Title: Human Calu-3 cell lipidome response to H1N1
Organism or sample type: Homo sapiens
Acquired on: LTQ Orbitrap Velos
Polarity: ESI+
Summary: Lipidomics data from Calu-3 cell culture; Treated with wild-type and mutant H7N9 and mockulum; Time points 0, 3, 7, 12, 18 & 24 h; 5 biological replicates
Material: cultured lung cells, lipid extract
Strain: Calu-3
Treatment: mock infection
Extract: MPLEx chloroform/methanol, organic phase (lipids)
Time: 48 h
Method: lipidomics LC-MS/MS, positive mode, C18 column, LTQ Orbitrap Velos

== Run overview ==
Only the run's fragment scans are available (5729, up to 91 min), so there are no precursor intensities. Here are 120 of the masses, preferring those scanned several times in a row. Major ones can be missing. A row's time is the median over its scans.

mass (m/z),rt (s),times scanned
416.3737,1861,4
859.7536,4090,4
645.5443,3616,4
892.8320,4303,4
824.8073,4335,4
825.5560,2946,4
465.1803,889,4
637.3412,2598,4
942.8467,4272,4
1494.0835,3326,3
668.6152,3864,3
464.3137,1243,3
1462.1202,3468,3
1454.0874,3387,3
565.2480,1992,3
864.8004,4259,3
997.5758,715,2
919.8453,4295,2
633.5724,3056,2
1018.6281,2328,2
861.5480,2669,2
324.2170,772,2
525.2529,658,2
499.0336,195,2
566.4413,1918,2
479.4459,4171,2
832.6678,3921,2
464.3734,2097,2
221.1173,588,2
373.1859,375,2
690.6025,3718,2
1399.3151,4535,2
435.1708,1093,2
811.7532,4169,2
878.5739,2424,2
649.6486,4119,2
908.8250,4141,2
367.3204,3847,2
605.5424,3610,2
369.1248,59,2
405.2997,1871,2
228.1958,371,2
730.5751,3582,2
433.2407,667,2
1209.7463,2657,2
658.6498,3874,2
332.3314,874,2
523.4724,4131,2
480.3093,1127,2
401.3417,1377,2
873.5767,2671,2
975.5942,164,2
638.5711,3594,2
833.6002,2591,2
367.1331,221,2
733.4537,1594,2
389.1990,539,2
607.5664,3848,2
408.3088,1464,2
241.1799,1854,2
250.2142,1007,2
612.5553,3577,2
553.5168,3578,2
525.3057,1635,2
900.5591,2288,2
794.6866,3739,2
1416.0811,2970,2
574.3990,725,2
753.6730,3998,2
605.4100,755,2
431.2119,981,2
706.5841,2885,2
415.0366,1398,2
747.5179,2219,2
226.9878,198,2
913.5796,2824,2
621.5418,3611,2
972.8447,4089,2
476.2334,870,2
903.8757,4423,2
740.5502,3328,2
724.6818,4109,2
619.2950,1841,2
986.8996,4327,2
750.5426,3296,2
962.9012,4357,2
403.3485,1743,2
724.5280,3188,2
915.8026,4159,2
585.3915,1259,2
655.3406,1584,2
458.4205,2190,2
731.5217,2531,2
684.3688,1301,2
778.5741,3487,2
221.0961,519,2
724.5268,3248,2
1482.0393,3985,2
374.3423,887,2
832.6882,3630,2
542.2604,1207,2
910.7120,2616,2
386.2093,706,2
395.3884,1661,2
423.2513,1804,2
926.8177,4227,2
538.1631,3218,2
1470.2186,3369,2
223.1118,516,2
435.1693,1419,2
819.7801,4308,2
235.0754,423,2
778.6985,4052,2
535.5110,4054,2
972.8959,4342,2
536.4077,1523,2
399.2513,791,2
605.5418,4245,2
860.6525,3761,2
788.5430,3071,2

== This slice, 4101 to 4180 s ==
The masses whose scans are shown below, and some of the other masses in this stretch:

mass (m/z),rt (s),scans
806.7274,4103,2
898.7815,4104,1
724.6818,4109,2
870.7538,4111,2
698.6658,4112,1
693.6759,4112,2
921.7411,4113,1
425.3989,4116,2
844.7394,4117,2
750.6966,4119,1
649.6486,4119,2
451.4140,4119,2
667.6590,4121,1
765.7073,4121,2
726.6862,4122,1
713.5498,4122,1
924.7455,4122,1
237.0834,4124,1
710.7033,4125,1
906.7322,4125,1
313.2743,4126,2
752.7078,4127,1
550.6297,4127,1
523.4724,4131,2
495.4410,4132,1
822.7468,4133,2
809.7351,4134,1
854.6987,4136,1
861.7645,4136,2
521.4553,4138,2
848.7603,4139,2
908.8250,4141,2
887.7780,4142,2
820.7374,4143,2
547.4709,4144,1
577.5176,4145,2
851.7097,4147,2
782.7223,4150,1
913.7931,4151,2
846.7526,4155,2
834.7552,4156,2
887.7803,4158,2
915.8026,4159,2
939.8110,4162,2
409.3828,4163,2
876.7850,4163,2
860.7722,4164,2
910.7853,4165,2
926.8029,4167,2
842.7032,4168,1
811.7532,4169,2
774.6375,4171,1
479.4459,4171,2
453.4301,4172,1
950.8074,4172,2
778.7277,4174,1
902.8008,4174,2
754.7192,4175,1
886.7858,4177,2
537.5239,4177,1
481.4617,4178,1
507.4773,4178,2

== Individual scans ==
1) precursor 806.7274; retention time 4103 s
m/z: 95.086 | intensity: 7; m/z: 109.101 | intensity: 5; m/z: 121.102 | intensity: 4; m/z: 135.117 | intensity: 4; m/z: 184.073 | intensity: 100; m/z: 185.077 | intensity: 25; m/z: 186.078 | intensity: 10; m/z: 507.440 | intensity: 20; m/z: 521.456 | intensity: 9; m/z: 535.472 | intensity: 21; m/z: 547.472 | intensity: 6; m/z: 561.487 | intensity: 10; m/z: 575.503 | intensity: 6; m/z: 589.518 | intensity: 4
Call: [M+NH4]+ of TG 47:2, C50H92O6 (rule-based lipid annotation).
Assigned peaks:
- m/z 95.086 C7H11+
- m/z 109.101 C8H13+
- m/z 121.102 C9H13+
- m/z 507.440 C32H59O4+
- m/z 521.456 C33H61O4+
- m/z 535.472 C34H63O4+
- m/z 547.472 C35H63O4+
- m/z 561.487 C36H65O4+
- m/z 575.503 C37H67O4+
- m/z 589.518 C38H69O4+

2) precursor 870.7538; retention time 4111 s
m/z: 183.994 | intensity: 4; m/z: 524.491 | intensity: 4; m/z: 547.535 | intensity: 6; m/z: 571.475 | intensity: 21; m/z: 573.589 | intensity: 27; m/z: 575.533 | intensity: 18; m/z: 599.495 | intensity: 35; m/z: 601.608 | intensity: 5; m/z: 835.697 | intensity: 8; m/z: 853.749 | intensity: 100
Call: The ion is C55H100NO6+. (p = 1.00). Likely class: Glycerolipids.
Assigned peaks:
- m/z 571.475 C37H63O4+
- m/z 853.749 C55H99NO5+•

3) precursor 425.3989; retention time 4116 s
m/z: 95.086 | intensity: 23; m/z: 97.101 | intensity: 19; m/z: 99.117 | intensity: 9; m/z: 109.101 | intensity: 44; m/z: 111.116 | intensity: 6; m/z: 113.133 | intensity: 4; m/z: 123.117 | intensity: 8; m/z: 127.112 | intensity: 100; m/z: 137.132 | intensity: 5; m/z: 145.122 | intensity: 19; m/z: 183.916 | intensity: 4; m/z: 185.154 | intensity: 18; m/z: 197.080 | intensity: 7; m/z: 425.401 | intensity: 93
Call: Ion C27H53O3+; neutral C27H52O3, RDBE 2; structure open.
Assigned peaks:
- m/z 95.086 C7H11+
- m/z 97.101 C7H13+
- m/z 99.117 C7H15+
- m/z 109.101 C8H13+
- m/z 111.116 C8H15+
- m/z 113.133 C8H17+
- m/z 123.117 C9H15+
- m/z 127.112 C8H15O+
- m/z 137.132 C10H17+
- m/z 145.122 C8H17O2+
- m/z 185.154 C11H21O2+
- m/z 425.401 precursor

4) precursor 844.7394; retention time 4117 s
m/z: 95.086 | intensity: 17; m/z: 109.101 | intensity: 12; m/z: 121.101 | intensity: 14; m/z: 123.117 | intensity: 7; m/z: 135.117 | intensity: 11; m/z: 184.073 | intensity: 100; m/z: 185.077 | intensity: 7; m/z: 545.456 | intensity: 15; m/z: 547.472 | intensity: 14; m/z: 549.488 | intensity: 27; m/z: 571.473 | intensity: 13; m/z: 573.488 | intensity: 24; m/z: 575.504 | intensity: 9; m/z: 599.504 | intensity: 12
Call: Lipid: TG 50:4 (C53H94O6, [M+NH4]+). Only the total of carbons and double bonds is known.
Assigned peaks:
- m/z 95.086 C7H11+
- m/z 109.101 C8H13+
- m/z 121.101 C9H13+
- m/z 123.117 C9H15+
- m/z 135.117 C10H15+
- m/z 545.456 C35H61O4+
- m/z 547.472 C35H63O4+
- m/z 549.488 C35H65O4+
- m/z 571.473 C37H63O4+
- m/z 573.488 C37H65O4+
- m/z 575.504 C37H67O4+
- m/z 599.504 C39H67O4+

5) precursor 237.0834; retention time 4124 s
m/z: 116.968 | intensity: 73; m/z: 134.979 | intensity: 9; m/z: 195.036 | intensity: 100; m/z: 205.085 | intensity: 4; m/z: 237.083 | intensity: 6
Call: Reads as inorganic or metal-containing ion. (p = 0.93)

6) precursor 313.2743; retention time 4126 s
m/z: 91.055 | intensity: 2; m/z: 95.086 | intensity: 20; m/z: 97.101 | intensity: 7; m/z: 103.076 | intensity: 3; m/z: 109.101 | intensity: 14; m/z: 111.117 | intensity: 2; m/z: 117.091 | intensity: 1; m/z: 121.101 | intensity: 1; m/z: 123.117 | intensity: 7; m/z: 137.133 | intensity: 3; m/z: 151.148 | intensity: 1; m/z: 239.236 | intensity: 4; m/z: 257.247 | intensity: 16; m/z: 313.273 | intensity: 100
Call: The ion is C19H37O3+. (p = 1.00). Likely class: Glycerolipids.
Assigned peaks:
- m/z 91.055 C7H7+
- m/z 95.086 C7H11+
- m/z 97.101 C7H13+
- m/z 103.076 C5H11O2+
- m/z 109.101 C8H13+
- m/z 111.117 C8H15+
- m/z 117.091 C6H13O2+
- m/z 121.101 C9H13+
- m/z 123.117 C9H15+
- m/z 137.133 C10H17+
- m/z 151.148 C11H19+
- m/z 239.236 C16H31O+ (loss of C3H6O2)
- m/z 257.247 C16H33O2+ (loss of C3H4O)
- m/z 313.273 precursor

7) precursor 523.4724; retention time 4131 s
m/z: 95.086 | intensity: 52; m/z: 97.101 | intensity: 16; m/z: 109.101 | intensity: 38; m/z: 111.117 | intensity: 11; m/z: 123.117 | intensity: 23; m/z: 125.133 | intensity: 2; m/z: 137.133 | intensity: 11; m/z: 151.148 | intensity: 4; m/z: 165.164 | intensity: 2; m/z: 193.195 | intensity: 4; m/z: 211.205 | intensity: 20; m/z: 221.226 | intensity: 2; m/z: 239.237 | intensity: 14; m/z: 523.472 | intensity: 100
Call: The ion is C33H63O4+. (p = 0.96). Likely class: Glycerolipids.
Assigned peaks:
- m/z 95.086 C7H11+
- m/z 97.101 C7H13+
- m/z 109.101 C8H13+
- m/z 111.117 C8H15+
- m/z 123.117 C9H15+
- m/z 125.133 C9H17+
- m/z 137.133 C10H17+
- m/z 151.148 C11H19+
- m/z 193.195 C14H25+
- m/z 211.205 C14H27O+
- m/z 221.226 C16H29+
- m/z 239.237 C16H31O+
- m/z 523.472 precursor

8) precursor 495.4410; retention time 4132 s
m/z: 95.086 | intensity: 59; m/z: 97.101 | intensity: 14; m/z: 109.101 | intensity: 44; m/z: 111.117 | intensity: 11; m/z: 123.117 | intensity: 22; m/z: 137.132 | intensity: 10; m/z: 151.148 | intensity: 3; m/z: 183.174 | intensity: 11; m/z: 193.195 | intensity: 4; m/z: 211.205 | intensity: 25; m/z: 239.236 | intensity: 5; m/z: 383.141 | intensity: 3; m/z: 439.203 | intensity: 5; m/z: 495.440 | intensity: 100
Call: The ion is C31H59O4+. (p = 0.98). Likely class: Glycerolipids.
Assigned peaks:
- m/z 95.086 C7H11+
- m/z 97.101 C7H13+
- m/z 109.101 C8H13+
- m/z 111.117 C8H15+
- m/z 123.117 C9H15+
- m/z 137.132 C10H17+
- m/z 151.148 C11H19+
- m/z 183.174 C12H23O+
- m/z 193.195 C14H25+
- m/z 211.205 C14H27O+
- m/z 239.236 C16H31O+
- m/z 495.440 precursor

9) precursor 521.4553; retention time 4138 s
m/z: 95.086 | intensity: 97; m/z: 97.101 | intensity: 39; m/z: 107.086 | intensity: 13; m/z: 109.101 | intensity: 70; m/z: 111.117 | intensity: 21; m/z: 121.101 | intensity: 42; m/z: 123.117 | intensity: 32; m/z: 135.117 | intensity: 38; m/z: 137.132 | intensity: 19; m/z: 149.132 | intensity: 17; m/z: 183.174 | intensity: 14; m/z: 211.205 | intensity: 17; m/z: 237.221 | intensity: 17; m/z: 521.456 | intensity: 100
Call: The ion is C33H61O4+. (p = 1.00).
Assigned peaks:
- m/z 95.086 C7H11+
- m/z 97.101 C7H13+
- m/z 107.086 C8H11+
- m/z 109.101 C8H13+
- m/z 111.117 C8H15+
- m/z 121.101 C9H13+
- m/z 123.117 C9H15+
- m/z 135.117 C10H15+
- m/z 137.132 C10H17+
- m/z 149.132 C11H17+
- m/z 183.174 C12H23O+
- m/z 211.205 C14H27O+
- m/z 237.221 C16H29O+
- m/z 521.456 precursor

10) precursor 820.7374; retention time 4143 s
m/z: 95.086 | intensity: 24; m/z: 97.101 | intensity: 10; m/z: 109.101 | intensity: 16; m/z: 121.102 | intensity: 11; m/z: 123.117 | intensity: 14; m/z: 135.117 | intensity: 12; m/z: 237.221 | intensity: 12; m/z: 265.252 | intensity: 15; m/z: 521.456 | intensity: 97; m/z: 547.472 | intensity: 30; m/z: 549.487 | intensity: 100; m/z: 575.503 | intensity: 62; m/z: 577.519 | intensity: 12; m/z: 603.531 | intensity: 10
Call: Level 3: TG 48:2 | C51H94O6 | [M+NH4]+. Sum composition; the individual chains are not resolved.
Assigned peaks:
- m/z 95.086 C7H11+
- m/z 97.101 C7H13+
- m/z 109.101 C8H13+
- m/z 121.102 C9H13+
- m/z 123.117 C9H15+
- m/z 135.117 C10H15+
- m/z 237.221 C16H29O+
- m/z 265.252 C18H33O+
- m/z 521.456 C33H61O4+
- m/z 547.472 C35H63O4+
- m/z 549.487 C35H65O4+
- m/z 575.503 C37H67O4+
- m/z 577.519 C37H69O4+

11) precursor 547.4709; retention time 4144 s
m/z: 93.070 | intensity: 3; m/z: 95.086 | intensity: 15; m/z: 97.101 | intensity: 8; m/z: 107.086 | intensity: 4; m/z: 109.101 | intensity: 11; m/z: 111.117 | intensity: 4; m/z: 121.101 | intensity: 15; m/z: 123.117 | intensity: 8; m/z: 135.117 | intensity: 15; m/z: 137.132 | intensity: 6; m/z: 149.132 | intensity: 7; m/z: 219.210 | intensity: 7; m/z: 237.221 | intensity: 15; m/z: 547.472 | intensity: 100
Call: The ion is C35H63O4+. (p = 0.97). Likely class: Glycerolipids.
Assigned peaks:
- m/z 93.070 C7H9+
- m/z 95.086 C7H11+
- m/z 97.101 C7H13+
- m/z 107.086 C8H11+
- m/z 109.101 C8H13+
- m/z 111.117 C8H15+
- m/z 121.101 C9H13+
- m/z 123.117 C9H15+
- m/z 135.117 C10H15+
- m/z 137.132 C10H17+
- m/z 149.132 C11H17+
- m/z 219.210 C16H27+
- m/z 237.221 C16H29O+
- m/z 547.472 precursor

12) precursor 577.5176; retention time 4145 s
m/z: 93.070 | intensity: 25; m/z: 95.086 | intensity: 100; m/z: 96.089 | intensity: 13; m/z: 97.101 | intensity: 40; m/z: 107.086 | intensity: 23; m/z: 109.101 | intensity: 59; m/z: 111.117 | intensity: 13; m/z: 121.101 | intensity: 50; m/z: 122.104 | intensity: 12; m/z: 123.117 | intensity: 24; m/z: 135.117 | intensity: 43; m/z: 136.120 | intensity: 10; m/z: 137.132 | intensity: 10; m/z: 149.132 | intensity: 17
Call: The ion is C37H69O4+. (p = 1.00). Likely class: Glycerolipids.
Assigned peaks:
- m/z 93.070 C7H9+
- m/z 95.086 C7H11+
- m/z 97.101 C7H13+
- m/z 107.086 C8H11+
- m/z 109.101 C8H13+
- m/z 111.117 C8H15+
- m/z 121.101 C9H13+
- m/z 123.117 C9H15+
- m/z 135.117 C10H15+
- m/z 137.132 C10H17+
- m/z 149.132 C11H17+

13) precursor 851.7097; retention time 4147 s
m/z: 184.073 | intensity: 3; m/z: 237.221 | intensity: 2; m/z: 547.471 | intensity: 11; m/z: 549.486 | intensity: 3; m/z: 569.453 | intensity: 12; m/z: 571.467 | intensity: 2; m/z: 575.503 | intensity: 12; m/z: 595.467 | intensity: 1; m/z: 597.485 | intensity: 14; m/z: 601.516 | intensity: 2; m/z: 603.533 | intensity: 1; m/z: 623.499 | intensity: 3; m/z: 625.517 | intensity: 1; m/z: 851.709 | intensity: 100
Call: C53H96NaO6+; most likely C53H96O6 as [M+Na]+. No structure assigned. (p = 0.97). Likely class: Glycerolipids.
Assigned peaks:
- m/z 237.221 C16H29O+
- m/z 569.453 C35H62NaO4+
- m/z 571.467 C35H64NaO4+
- m/z 595.467 C37H64NaO4+
- m/z 597.485 C37H66NaO4+
- m/z 623.499 C39H68NaO4+
- m/z 851.709 precursor

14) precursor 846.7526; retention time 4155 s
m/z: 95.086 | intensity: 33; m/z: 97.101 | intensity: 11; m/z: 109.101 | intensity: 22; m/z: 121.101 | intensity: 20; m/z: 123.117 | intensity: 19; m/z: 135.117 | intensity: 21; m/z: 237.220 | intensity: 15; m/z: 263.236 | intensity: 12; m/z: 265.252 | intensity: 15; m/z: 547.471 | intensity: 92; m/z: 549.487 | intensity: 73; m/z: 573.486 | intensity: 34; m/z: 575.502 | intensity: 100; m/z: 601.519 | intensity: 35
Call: triacylglycerol; TG 50:3; C53H96O6; [M+NH4]+. Sum composition; the individual chains are not resolved.
Assigned peaks:
- m/z 95.086 C7H11+
- m/z 97.101 C7H13+
- m/z 109.101 C8H13+
- m/z 121.101 C9H13+
- m/z 123.117 C9H15+
- m/z 135.117 C10H15+
- m/z 237.220 C16H29O+
- m/z 263.236 C18H31O+
- m/z 265.252 C18H33O+
- m/z 547.471 C35H63O4+
- m/z 549.487 C35H65O4+
- m/z 573.486 C37H65O4+
- m/z 575.502 C37H67O4+
- m/z 601.519 C39H69O4+

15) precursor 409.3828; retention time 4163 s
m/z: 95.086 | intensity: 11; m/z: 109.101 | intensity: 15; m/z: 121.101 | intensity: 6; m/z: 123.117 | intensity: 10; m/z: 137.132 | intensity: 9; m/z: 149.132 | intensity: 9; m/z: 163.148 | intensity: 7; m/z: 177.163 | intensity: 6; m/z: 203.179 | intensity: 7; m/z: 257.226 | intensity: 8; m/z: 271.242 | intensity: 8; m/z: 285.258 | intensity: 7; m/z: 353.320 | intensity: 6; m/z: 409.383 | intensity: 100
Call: The ion is C30H49+. (p = 1.00).
Assigned peaks:
- m/z 95.086 C7H11+
- m/z 109.101 C8H13+
- m/z 121.101 C9H13+
- m/z 123.117 C9H15+
- m/z 137.132 C10H17+
- m/z 149.132 C11H17+
- m/z 163.148 C12H19+
- m/z 177.163 C13H21+
- m/z 203.179 C15H23+
- m/z 257.226 C19H29+
- m/z 271.242 C20H31+
- m/z 285.258 C21H33+
- m/z 353.320 C26H41+ (loss of C4H8)
- m/z 409.383 precursor

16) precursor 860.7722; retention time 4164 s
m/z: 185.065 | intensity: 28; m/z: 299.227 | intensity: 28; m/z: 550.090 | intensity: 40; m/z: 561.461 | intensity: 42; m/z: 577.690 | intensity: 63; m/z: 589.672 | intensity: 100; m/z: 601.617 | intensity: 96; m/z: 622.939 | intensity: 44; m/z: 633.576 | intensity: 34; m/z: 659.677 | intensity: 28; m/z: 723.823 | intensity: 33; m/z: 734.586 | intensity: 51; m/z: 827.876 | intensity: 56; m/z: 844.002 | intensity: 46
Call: Best ion formula, uncertain: C54H102NO6+.

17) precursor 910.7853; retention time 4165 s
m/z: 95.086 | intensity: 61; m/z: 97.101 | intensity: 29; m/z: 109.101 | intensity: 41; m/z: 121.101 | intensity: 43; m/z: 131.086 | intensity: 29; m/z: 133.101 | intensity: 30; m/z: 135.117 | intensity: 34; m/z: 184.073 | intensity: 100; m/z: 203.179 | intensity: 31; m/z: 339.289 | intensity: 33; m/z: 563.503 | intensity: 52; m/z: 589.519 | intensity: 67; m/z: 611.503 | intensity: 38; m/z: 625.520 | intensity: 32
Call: triacylglycerol; TG 55:6; C58H100O6; [M+NH4]+. Sum composition; the individual chains are not resolved.
Assigned peaks:
- m/z 95.086 C7H11+
- m/z 97.101 C7H13+
- m/z 109.101 C8H13+
- m/z 121.101 C9H13+
- m/z 131.086 C10H11+
- m/z 133.101 C10H13+
- m/z 135.117 C10H15+
- m/z 203.179 C15H23+
- m/z 339.289 C21H39O3+
- m/z 563.503 C36H67O4+
- m/z 589.519 C38H69O4+
- m/z 611.503 C40H67O4+
- m/z 625.520 C41H69O4+

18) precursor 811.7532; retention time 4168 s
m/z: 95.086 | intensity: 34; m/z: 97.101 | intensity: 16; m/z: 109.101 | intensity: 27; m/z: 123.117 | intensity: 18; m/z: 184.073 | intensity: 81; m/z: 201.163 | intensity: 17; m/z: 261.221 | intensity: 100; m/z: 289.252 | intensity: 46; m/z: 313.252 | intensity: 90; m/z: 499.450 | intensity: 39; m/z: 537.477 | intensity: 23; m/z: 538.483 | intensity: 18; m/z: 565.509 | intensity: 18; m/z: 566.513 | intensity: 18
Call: Low-mass fragments fit 123.117 C9H15+, 109.101 C8H13+, 97.101 C7H13+, 95.086 C7H11+.

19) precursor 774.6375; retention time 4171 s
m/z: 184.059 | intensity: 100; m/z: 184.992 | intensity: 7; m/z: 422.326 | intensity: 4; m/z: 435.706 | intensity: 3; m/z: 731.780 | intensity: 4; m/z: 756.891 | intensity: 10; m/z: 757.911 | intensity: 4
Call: Best ion formula, uncertain: C44H89NO7P+. This scan alone may not settle the call.

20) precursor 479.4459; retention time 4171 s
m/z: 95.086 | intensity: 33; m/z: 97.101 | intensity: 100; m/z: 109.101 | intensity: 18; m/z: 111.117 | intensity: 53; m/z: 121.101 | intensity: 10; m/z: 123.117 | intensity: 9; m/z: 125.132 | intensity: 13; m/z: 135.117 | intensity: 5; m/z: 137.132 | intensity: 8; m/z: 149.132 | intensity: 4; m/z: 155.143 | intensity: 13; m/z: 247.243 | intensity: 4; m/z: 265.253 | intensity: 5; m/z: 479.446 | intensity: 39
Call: Best ion formula, uncertain: C31H59O3+. (p = 0.82).
Assigned peaks:
- m/z 95.086 C7H11+
- m/z 97.101 C7H13+
- m/z 109.101 C8H13+
- m/z 111.117 C8H15+
- m/z 121.101 C9H13+
- m/z 123.117 C9H15+
- m/z 125.132 C9H17+
- m/z 135.117 C10H15+
- m/z 137.132 C10H17+
- m/z 155.143 C10H19O+
- m/z 265.253 C18H33O+
- m/z 479.446 precursor

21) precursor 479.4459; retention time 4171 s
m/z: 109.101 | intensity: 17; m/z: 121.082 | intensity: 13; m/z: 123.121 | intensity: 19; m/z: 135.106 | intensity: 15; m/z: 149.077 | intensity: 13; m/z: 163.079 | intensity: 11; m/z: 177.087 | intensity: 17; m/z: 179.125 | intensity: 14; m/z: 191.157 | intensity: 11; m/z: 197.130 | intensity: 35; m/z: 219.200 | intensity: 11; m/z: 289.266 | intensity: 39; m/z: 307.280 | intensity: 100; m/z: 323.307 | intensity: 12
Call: Best ion formula, uncertain: C31H59O3+. This scan alone may not settle the call. Much of the strong signal is not assigned to this ion.

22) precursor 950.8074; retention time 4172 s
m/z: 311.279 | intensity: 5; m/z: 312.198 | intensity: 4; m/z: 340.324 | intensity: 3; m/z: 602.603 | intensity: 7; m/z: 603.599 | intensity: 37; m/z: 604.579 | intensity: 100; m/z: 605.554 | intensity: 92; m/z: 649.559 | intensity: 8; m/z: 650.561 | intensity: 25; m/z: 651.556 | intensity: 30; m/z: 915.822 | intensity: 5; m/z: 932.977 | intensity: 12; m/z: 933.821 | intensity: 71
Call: Best ion formula, uncertain: C57H108NO9+. This scan alone may not settle the call.

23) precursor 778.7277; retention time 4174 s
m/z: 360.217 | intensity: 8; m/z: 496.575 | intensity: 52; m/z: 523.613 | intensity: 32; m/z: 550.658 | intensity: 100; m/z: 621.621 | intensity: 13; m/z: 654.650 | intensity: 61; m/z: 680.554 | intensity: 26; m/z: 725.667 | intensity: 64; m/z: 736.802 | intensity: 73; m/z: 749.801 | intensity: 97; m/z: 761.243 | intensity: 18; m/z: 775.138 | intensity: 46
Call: Best ion formula, uncertain: C49H96NO5+. This scan alone may not settle the call.

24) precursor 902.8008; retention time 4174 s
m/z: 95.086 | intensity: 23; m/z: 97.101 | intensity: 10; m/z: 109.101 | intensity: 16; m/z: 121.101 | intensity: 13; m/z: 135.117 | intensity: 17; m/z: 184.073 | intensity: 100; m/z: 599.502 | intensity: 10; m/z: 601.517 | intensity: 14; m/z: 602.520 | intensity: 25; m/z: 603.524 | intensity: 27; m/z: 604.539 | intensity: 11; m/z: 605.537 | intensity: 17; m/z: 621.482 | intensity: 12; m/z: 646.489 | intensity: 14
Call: Low-mass fragments fit 135.117 C10H15+, 121.101 C9H13+, 109.101 C8H13+, 97.101 C7H13+, 95.086 C7H11+.

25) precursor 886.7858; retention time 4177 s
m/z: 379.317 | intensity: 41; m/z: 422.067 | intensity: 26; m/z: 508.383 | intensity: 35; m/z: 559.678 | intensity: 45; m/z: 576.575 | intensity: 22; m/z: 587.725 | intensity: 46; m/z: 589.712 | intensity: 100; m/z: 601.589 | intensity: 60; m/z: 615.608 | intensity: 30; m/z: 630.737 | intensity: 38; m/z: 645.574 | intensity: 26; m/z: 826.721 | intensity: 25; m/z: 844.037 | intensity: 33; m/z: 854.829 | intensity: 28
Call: Best ion formula, uncertain: C56H104NO6+.

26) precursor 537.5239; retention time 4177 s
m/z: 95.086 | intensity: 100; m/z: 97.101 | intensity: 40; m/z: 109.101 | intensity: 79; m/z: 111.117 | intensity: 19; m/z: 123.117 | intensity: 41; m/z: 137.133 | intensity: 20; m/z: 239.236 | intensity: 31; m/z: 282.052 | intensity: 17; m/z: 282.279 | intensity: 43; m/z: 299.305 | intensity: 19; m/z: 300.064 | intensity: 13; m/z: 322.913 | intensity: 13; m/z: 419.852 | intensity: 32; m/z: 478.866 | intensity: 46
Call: Low-mass fragments fit 137.133 C10H17+, 123.117 C9H15+, 111.117 C8H15+, 109.101 C8H13+, 97.101 C7H13+, 95.086 C7H11+.

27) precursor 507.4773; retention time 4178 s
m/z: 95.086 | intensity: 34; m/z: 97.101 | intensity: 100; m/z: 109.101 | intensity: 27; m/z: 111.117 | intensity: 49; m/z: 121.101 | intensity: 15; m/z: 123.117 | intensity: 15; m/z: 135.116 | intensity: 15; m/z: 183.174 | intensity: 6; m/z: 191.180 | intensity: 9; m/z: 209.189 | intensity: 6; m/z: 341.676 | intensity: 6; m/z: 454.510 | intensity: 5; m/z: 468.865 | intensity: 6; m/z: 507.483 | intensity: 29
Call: The ion is best explained as C33H63O3+.
Assigned peaks:
- m/z 95.086 C7H11+
- m/z 97.101 C7H13+
- m/z 109.101 C8H13+
- m/z 111.117 C8H15+
- m/z 121.101 C9H13+
- m/z 123.117 C9H15+
- m/z 135.116 C10H15+
- m/z 183.174 C12H23O+
- m/z 191.180 C14H23+
- m/z 507.483 precursor

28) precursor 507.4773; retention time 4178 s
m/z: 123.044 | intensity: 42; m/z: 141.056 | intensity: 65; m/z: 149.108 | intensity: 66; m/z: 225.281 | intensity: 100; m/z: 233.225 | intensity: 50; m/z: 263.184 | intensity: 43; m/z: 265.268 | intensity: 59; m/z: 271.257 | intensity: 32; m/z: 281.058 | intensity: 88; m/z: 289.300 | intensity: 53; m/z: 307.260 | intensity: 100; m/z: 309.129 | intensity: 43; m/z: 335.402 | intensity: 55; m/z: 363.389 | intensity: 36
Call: Low-mass fragments fit 123.044 C7H7O2+.

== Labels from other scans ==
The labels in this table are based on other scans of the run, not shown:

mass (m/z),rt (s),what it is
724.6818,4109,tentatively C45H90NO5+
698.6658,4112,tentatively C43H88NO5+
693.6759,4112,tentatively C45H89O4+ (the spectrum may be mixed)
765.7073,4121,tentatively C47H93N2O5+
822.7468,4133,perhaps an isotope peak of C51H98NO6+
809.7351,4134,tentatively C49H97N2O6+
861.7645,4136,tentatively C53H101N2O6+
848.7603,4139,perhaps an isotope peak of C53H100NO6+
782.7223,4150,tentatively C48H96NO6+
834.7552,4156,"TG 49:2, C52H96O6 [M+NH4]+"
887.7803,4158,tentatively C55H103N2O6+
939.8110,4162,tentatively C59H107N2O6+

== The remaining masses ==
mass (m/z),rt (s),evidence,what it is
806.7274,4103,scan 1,"TG 47:2, C50H92O6 [M+NH4]+"
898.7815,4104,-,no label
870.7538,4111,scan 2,C55H100NO6+
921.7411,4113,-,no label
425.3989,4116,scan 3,C27H53O3+
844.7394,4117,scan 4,"TG 50:4, C53H94O6 [M+NH4]+"
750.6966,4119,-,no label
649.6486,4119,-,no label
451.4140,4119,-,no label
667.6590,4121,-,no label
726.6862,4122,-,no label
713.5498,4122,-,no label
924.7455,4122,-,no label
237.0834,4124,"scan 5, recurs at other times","probably an inorganic or metal-containing ion (perhaps background, or a peak's tail)"
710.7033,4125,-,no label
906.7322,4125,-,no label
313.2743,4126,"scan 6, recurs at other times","C19H37O3+ (perhaps background, or a peak's tail)"
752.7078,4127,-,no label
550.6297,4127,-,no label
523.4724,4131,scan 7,C33H63O4+
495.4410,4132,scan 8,C31H59O4+
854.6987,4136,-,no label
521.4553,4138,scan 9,C33H61O4+
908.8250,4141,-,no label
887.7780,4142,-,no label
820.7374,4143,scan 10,"TG 48:2, C51H94O6 [M+NH4]+"
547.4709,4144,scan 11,C35H63O4+
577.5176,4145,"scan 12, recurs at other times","C37H69O4+ (perhaps background, or a peak's tail)"
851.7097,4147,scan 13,probably C53H96O6 [M+Na]+
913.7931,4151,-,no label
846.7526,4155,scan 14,"TG 50:3, C53H96O6 [M+NH4]+"
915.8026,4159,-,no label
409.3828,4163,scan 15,C30H49+
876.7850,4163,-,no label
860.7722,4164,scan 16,tentatively C54H102NO6+
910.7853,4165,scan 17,"TG 55:6, C58H100O6 [M+NH4]+"
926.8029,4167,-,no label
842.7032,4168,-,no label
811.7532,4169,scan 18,no label
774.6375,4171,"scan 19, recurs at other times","tentatively C44H89NO7P+ (perhaps background, or a peak's tail)"
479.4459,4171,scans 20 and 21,tentatively C31H59O3+
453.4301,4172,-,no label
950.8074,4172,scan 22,tentatively C57H108NO9+
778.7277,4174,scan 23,tentatively C49H96NO5+
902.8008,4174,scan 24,no label
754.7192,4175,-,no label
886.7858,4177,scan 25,tentatively C56H104NO6+
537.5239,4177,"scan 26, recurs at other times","no label (perhaps background, or a peak's tail)"
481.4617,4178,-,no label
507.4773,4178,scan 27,C33H63O3+